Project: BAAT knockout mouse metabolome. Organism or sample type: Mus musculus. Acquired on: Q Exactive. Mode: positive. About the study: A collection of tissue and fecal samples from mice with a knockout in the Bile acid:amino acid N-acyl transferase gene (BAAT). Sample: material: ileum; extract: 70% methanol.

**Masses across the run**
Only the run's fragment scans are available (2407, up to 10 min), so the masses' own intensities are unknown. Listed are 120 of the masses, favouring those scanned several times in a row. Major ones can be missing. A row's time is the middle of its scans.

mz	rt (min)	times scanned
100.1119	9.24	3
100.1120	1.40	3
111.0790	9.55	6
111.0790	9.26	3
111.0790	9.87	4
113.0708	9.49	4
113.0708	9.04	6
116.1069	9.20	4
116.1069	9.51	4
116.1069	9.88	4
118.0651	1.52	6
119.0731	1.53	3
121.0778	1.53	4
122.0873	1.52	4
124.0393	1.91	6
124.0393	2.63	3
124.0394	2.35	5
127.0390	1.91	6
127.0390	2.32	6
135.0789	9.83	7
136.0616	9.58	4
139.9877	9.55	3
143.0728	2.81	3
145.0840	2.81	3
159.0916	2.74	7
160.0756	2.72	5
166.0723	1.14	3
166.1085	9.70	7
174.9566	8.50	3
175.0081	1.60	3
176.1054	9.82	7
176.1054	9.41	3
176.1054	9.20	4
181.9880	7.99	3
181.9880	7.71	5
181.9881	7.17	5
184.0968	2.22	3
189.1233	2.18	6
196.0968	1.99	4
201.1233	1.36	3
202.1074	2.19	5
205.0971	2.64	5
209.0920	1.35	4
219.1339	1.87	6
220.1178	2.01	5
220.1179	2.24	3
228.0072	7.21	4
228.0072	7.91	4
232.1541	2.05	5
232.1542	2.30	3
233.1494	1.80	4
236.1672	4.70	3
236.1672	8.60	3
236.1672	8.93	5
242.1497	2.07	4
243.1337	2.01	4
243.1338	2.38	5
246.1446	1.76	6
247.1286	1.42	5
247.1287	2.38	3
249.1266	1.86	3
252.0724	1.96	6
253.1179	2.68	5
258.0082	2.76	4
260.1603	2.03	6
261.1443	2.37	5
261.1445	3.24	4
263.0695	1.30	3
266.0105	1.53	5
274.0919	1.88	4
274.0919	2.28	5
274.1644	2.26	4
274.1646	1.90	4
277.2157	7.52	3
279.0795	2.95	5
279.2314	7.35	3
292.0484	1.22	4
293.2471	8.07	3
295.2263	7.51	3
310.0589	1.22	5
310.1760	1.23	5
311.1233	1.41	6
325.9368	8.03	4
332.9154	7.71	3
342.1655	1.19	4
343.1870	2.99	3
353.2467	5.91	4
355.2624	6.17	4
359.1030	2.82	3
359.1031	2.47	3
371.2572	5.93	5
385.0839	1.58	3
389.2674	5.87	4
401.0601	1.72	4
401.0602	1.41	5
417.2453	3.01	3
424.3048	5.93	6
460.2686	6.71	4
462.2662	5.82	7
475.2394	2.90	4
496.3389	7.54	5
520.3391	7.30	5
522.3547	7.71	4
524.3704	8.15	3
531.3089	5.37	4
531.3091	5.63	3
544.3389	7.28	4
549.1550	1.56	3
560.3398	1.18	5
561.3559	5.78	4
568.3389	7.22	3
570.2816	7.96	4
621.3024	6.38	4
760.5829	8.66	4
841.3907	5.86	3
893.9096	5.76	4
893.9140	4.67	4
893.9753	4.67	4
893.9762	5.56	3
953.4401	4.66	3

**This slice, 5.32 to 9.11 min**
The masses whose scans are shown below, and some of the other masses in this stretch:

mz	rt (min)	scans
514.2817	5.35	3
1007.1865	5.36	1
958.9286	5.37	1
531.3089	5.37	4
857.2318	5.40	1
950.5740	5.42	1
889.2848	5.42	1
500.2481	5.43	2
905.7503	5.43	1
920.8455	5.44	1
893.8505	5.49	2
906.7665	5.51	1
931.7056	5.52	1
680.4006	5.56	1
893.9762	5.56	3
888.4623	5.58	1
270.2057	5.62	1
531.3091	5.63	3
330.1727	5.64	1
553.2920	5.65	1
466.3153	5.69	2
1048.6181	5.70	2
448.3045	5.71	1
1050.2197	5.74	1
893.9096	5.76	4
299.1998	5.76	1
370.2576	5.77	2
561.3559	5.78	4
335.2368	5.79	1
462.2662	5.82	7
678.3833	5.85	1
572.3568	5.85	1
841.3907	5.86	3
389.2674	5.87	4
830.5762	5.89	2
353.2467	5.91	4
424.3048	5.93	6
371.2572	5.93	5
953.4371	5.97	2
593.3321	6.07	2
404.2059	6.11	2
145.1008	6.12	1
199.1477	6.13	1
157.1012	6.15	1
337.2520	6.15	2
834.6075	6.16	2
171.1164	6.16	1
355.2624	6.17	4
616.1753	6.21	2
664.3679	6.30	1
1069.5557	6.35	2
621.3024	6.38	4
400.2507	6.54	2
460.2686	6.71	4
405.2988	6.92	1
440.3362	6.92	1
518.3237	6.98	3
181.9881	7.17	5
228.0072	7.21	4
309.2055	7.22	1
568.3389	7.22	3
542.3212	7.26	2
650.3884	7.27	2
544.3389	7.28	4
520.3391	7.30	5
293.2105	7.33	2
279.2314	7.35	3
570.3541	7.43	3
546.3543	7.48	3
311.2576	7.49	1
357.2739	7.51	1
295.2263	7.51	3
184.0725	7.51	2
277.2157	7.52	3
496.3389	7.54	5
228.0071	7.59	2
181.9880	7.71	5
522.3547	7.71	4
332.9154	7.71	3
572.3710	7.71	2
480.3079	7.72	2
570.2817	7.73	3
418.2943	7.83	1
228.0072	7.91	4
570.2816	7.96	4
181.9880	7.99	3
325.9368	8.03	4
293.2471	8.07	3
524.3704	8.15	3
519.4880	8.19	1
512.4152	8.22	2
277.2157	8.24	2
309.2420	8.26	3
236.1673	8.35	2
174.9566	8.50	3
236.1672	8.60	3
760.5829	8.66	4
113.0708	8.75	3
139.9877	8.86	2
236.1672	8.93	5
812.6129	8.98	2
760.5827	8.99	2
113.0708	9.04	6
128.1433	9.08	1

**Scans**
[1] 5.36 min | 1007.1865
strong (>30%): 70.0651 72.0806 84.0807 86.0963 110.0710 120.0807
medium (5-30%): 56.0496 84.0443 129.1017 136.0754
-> Fragments with one fitting formula: 120.0807 C8H10N+, 86.0963 C5H12N+, 84.0807 C5H10N+, 72.0806 C4H10N+, 70.0651 C4H8N+. No confident formula. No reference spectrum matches.

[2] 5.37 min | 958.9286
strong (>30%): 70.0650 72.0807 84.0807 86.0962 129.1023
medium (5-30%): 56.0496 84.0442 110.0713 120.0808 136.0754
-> Fragments with one fitting formula: 129.1023 C6H13N2O+, 86.0962 C5H12N+, 84.0807 C5H10N+, 72.0807 C4H10N+, 70.0650 C4H8N+. No confident formula. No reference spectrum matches.

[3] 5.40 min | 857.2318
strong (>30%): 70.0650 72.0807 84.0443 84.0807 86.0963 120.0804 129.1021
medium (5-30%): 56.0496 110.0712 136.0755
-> Fragments with one fitting formula: 120.0804 C8H10N+, 86.0963 C5H12N+, 84.0807 C5H10N+, 72.0807 C4H10N+, 70.0650 C4H8N+. No confident formula. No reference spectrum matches.

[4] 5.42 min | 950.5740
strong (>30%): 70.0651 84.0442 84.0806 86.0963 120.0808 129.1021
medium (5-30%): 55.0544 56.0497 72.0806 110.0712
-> Fragments with one fitting formula: 129.1021 C6H13N2O+, 120.0808 C8H10N+, 86.0963 C5H12N+, 84.0806 C5H10N+, 70.0651 C4H8N+. No confident formula. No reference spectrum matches.

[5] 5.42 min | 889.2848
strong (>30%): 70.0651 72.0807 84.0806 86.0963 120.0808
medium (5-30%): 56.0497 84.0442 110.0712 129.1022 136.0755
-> Fragments with one fitting formula: 120.0808 C8H10N+, 86.0963 C5H12N+, 84.0806 C5H10N+, 72.0807 C4H10N+, 70.0651 C4H8N+. No confident formula. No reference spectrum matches.

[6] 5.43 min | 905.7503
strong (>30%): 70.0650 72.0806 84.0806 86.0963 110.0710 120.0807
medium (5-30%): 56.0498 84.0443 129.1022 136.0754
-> Fragments with one fitting formula: 120.0807 C8H10N+, 86.0963 C5H12N+, 84.0806 C5H10N+, 72.0806 C4H10N+, 70.0650 C4H8N+. No confident formula. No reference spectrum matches.

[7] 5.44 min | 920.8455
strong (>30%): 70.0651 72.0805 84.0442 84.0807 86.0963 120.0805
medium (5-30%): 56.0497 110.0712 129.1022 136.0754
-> Fragments with one fitting formula: 120.0805 C8H10N+, 86.0963 C5H12N+, 84.0807 C5H10N+, 84.0442 C4H6NO+, 70.0651 C4H8N+. No confident formula. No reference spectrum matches.

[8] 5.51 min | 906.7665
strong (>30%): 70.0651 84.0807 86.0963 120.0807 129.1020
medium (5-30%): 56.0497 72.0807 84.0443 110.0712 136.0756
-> Fragments with one fitting formula: 129.1020 C6H13N2O+, 120.0807 C8H10N+, 86.0963 C5H12N+, 84.0807 C5H10N+, 70.0651 C4H8N+. No confident formula. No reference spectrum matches.

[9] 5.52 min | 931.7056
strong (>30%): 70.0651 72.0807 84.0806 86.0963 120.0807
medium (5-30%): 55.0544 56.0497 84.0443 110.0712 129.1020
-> Fragments with one fitting formula: 120.0807 C8H10N+, 86.0963 C5H12N+, 84.0806 C5H10N+, 72.0807 C4H10N+, 70.0651 C4H8N+. No confident formula. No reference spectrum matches.

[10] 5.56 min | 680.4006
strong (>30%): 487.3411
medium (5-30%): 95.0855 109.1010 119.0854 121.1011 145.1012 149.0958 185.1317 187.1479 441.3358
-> Ion C36H58NO11+, likely [M+NH4]+ of C36H54O11; structure open.

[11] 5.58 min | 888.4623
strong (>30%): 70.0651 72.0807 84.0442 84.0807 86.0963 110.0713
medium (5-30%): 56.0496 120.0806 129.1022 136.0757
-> Fragments with one fitting formula: 86.0963 C5H12N+, 84.0807 C5H10N+, 84.0442 C4H6NO+, 72.0807 C4H10N+, 70.0651 C4H8N+. No confident formula. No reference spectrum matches.

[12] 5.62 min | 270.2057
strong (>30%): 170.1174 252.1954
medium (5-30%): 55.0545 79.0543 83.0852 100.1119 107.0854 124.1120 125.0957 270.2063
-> Ion C15H28NO3+, likely [M+H]+ of C15H27NO3; structure open.

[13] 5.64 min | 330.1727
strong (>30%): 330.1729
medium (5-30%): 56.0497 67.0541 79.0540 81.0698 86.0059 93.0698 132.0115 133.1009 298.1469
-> Ion C16H28NO4S+, likely [M+H]+ of C16H27NO4S; structure open. Class: Carboxylic acids and derivatives.

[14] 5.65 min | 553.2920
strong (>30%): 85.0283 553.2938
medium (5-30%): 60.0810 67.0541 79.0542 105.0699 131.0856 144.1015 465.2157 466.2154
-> The ion is C26H46N2NaO7S+. This ion alone may not settle the call.

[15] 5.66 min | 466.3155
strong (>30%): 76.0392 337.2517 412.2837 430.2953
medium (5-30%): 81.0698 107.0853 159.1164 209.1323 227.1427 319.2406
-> [M+H]+, C26H43NO6, CC(CCC(O)=NCC(=O)O)C1CCC2C3C(O)CC4CC(O)CCC4(C)C3CC(O)C12C, glycocholic acid [level 2]. Belongs to Lipids and lipid-like molecules / Steroids and steroid derivatives.

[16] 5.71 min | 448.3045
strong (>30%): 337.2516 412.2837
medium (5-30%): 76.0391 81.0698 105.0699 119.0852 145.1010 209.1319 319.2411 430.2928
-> Elutes with scan 15, and the two masses fit one molecule, C26H43NO6, as [M+H]+ there and [M+H-H2O]+ here. So this ion is probably C26H42NO5+.

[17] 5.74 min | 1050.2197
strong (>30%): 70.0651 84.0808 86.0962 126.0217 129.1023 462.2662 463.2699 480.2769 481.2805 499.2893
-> Fragments with one fitting formula: 129.1023 C6H13N2O+, 86.0962 C5H12N+, 84.0808 C5H10N+, 70.0651 C4H8N+. No confident formula. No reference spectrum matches.

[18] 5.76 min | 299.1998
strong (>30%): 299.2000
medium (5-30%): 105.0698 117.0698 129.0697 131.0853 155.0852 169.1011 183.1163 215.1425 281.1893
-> The ion is C20H27O2+.

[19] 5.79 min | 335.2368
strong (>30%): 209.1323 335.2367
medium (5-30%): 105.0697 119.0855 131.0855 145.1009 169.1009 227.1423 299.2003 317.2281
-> The ion is C24H31O+. This ion alone may not settle the call.

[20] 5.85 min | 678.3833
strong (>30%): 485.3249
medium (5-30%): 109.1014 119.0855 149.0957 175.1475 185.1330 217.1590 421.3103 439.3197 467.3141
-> Ion C36H56NO11+, likely [M+NH4]+ of C36H52O11; structure open.

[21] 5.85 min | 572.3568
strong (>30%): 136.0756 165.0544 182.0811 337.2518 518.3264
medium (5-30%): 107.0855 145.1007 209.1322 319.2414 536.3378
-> [M+H]+ of Tyr-CA (C33H49NO7); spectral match. CC(CCC(=O)NC(Cc1ccc(O)cc1)C(=O)O)C1CCC2C3C(O)CC4CC(O)CCC4(C)C3CC(O)C12C Ambiguous: Tyr-aMCA (CC(CCC(=O)NC(Cc1ccc(O)cc1)C(=O)O)C1CCC2C3C(O)C(O)C4CC(O)CCC4(C)C3CCC12C) fits too.

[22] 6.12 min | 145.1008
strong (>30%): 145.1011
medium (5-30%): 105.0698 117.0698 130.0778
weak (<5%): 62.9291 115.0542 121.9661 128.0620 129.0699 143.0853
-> The ion is C11H13+.

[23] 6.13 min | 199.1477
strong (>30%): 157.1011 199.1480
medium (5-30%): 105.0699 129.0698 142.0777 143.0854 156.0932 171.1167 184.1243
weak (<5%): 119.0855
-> The ion is C15H19+.

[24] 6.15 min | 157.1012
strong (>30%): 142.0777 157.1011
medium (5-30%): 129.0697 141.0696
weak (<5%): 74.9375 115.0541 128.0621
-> The ion is C12H13+.

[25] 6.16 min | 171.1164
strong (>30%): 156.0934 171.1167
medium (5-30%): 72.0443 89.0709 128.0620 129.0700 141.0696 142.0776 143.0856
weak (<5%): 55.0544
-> The ion is C13H15+.

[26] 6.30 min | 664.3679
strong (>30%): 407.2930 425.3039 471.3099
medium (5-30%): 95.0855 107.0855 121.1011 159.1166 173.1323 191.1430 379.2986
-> Ion C35H54NO11+, likely [M+NH4]+ of C35H50O11; structure open.

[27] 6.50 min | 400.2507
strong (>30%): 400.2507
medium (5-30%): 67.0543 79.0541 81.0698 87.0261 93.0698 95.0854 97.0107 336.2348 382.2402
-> The ion is C21H38NO4S+.

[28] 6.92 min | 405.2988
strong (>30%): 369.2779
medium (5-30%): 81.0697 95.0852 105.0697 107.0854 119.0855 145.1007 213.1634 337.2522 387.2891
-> The ion is C25H41O4+. Class: Steroids and steroid derivatives.

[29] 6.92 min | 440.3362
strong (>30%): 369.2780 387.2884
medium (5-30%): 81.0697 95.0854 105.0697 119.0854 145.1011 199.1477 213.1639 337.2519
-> Cholic Acid, Methyl Ester, COC(=O)CCC(C)C1CCC2C3C(O)CC4CC(O)CCC4(C)C3CC(O)C12C or a close isomer (C25H42O5, [M+NH4]+). Class: Steroids and steroid derivatives.
Structure candidates for C25H42O5 [M+NH4]+, most likely first: Cholic Acid, Methyl Ester, COC(=O)CCC(C)C1CCC2C3C(O)CC4CC(O)CCC4(C)C3CC(O)C12C: 0.28; CC(CC(C)C1CCC2C3C(O)CC4CC(O)CCC4(C)C3CC(O)C12C)C(=O)O: 0.06; COC(=O)CCC(C)C1CC(O)C2C3C(O)CC4CC(O)CCC4(C)C3CCC12C: 0.03; not listed: 0.63

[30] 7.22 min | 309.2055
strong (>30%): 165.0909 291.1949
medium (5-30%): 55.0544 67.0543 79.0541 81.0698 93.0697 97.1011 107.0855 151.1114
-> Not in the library, but it fragments like FA 18:4;O offset by +15.9949 = +O. So [M+H]+ of C18H28O4. The formula is firmer than the structure.

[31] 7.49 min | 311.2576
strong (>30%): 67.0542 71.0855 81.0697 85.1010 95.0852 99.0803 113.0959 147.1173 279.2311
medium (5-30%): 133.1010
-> Precursor loses CH4O to 279.2311. A weak lead: FA 18:2;O methyl ester, C19H34O3, [M+H]+.

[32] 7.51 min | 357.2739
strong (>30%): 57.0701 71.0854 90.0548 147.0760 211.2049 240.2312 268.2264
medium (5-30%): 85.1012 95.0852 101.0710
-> Ion C19H37N2O4+, likely [M+H]+ of C19H36N2O4; structure open. Class: Carboxylic acids and derivatives.
Structure candidates for C19H36N2O4 [M+H]+, most likely first: CCCCCCCCCCCCCC(=O)NCC(=O)NC(C)C(=O)O (in silico): 0.13; CCCCCCCCCCCCCC(=O)NC(C)C(=O)NCC(=O)O (in silico): 0.09; not listed: 0.78

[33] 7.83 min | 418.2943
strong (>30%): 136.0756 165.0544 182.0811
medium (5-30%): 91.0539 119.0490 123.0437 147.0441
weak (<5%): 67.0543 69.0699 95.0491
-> Ion C25H40NO4+, likely [M+H]+ of C25H39NO4; structure open. Class: Carboxylic acids and derivatives.

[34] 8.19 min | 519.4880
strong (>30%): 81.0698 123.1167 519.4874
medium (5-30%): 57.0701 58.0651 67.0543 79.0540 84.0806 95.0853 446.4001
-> The ion is C33H63N2O2+.

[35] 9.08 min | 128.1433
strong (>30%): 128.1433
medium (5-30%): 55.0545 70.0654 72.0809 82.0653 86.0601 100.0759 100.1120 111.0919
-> The ion is C8H18N+.

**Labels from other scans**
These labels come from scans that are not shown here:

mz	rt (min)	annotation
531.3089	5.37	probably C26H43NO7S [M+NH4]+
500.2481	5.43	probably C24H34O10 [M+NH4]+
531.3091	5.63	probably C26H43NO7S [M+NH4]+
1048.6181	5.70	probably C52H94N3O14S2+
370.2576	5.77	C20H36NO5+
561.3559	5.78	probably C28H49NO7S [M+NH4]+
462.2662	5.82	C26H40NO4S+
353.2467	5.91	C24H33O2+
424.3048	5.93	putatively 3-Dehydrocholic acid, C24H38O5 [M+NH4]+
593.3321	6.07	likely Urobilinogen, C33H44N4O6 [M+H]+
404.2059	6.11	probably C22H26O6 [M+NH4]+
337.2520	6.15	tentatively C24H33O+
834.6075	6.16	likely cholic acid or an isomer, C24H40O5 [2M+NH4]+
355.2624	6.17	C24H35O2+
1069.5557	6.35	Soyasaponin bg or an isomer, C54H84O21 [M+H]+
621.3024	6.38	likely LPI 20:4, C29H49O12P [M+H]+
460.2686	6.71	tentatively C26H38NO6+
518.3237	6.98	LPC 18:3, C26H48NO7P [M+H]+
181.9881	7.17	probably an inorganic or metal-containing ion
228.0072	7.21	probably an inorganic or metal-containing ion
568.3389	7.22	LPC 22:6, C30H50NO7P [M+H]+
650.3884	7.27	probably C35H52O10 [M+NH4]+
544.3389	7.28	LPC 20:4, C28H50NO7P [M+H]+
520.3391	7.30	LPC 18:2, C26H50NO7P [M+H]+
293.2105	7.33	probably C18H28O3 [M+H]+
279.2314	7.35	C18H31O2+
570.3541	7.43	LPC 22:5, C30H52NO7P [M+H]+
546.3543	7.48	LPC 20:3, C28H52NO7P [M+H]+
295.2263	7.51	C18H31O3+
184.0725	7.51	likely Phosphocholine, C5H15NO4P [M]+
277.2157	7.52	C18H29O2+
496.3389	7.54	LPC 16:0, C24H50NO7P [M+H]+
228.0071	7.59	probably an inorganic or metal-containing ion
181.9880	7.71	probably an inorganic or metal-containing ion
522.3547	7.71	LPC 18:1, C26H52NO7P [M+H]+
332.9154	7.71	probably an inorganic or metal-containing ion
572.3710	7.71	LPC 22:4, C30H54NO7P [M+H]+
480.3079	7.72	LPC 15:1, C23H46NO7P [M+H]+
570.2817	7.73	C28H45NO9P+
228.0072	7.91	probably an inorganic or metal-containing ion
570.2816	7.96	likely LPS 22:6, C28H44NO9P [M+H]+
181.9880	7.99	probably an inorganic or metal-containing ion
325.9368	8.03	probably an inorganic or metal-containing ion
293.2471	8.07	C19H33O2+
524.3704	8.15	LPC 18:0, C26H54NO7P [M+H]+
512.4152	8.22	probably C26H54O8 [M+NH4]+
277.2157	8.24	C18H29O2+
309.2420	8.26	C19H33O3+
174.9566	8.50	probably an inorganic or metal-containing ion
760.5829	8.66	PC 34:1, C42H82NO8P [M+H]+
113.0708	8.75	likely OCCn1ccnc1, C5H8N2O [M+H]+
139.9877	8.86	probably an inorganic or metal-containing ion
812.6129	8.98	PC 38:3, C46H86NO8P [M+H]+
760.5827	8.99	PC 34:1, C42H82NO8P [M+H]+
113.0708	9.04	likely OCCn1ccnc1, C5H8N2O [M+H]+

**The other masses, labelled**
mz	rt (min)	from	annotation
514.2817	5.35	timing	probably [M+H]+ of the molecule that gives 531.3089 (C26H43NO7S)
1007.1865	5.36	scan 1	unknown
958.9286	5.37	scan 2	unknown
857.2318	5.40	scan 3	unknown
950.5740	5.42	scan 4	unknown
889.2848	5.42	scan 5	unknown
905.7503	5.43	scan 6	unknown
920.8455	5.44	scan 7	unknown
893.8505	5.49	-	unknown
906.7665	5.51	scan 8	unknown
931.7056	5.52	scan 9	unknown
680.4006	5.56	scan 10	probably C36H54O11 [M+NH4]+
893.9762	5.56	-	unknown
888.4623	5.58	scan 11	unknown
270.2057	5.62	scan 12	probably C15H27NO3 [M+H]+
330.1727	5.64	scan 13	probably C16H27NO4S [M+H]+
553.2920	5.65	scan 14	probably C26H46N2NaO7S+
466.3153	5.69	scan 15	putatively glycocholic acid, C26H43NO6 [M+H]+
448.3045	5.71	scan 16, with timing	probably [M+H-H2O]+ of the molecule that gives 466.3153 (putatively glycocholic acid)
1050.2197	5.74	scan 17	unknown
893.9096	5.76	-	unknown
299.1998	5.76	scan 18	C20H27O2+
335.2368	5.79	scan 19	probably C24H31O+
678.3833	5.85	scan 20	probably C36H52O11 [M+NH4]+
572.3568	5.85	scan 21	putatively Tyr-CA or an isomer, C33H49NO7 [M+H]+
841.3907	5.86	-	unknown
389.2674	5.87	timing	probably [M+H-H2O]+ of the molecule that gives 424.3048 (putatively 3-Dehydrocholic acid)
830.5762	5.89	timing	probably [2M+NH4]+ of the molecule that gives 424.3048 (putatively 3-Dehydrocholic acid)
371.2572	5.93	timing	probably [M+H-2H2O]+ of the molecule that gives 424.3048 (putatively 3-Dehydrocholic acid)
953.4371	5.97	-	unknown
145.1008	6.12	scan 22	C11H13+
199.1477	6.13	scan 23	C15H19+
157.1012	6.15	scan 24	C12H13+
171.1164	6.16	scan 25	C13H15+
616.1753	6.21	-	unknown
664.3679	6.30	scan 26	probably C35H50O11 [M+NH4]+
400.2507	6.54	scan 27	C21H38NO4S+
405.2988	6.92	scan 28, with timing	probably [M+H-H2O]+ of the molecule that gives 440.3362 (Cholic Acid, Methyl Ester or an isomer)
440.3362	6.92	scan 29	Cholic Acid, Methyl Ester or an isomer, C25H42O5 [M+NH4]+
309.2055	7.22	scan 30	probably C18H28O4 [M+H]+
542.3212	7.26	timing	probably [M+Na]+ of the molecule that gives 520.3391 (LPC 18:2)
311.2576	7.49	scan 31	tentatively FA 18:2;O methyl ester, C19H34O3 [M+H]+
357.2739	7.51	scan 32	probably C19H36N2O4 [M+H]+
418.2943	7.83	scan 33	probably C25H39NO4 [M+H]+
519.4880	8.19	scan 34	C33H63N2O2+
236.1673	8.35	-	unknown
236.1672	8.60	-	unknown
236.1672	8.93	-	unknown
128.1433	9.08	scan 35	C8H18N+

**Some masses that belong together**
- At 5.37 min, 2 masses probably come from one molecule, C26H43NO7S: 531.3089 [M+NH4]+ and 514.2817 [M+H]+.
- At 5.69 min, 2 masses probably come from one molecule, putatively glycocholic acid (C26H43NO6): 466.3153 [M+H]+ and 448.3045 [M+H-H2O]+.
- At 5.93 min, 4 masses probably come from one molecule, putatively 3-Dehydrocholic acid (C24H38O5): 424.3048 [M+NH4]+, 389.2674 [M+H-H2O]+, 371.2572 [M+H-2H2O]+ and 830.5762 [2M+NH4]+.
- At 6.92 min, 2 masses probably come from one molecule, Cholic Acid, Methyl Ester or an isomer (C25H42O5): 440.3362 [M+NH4]+ and 405.2988 [M+H-H2O]+.
- At 7.30 min, 2 masses probably come from one molecule, LPC 18:2 (C26H50NO7P): 520.3391 [M+H]+ and 542.3212 [M+Na]+.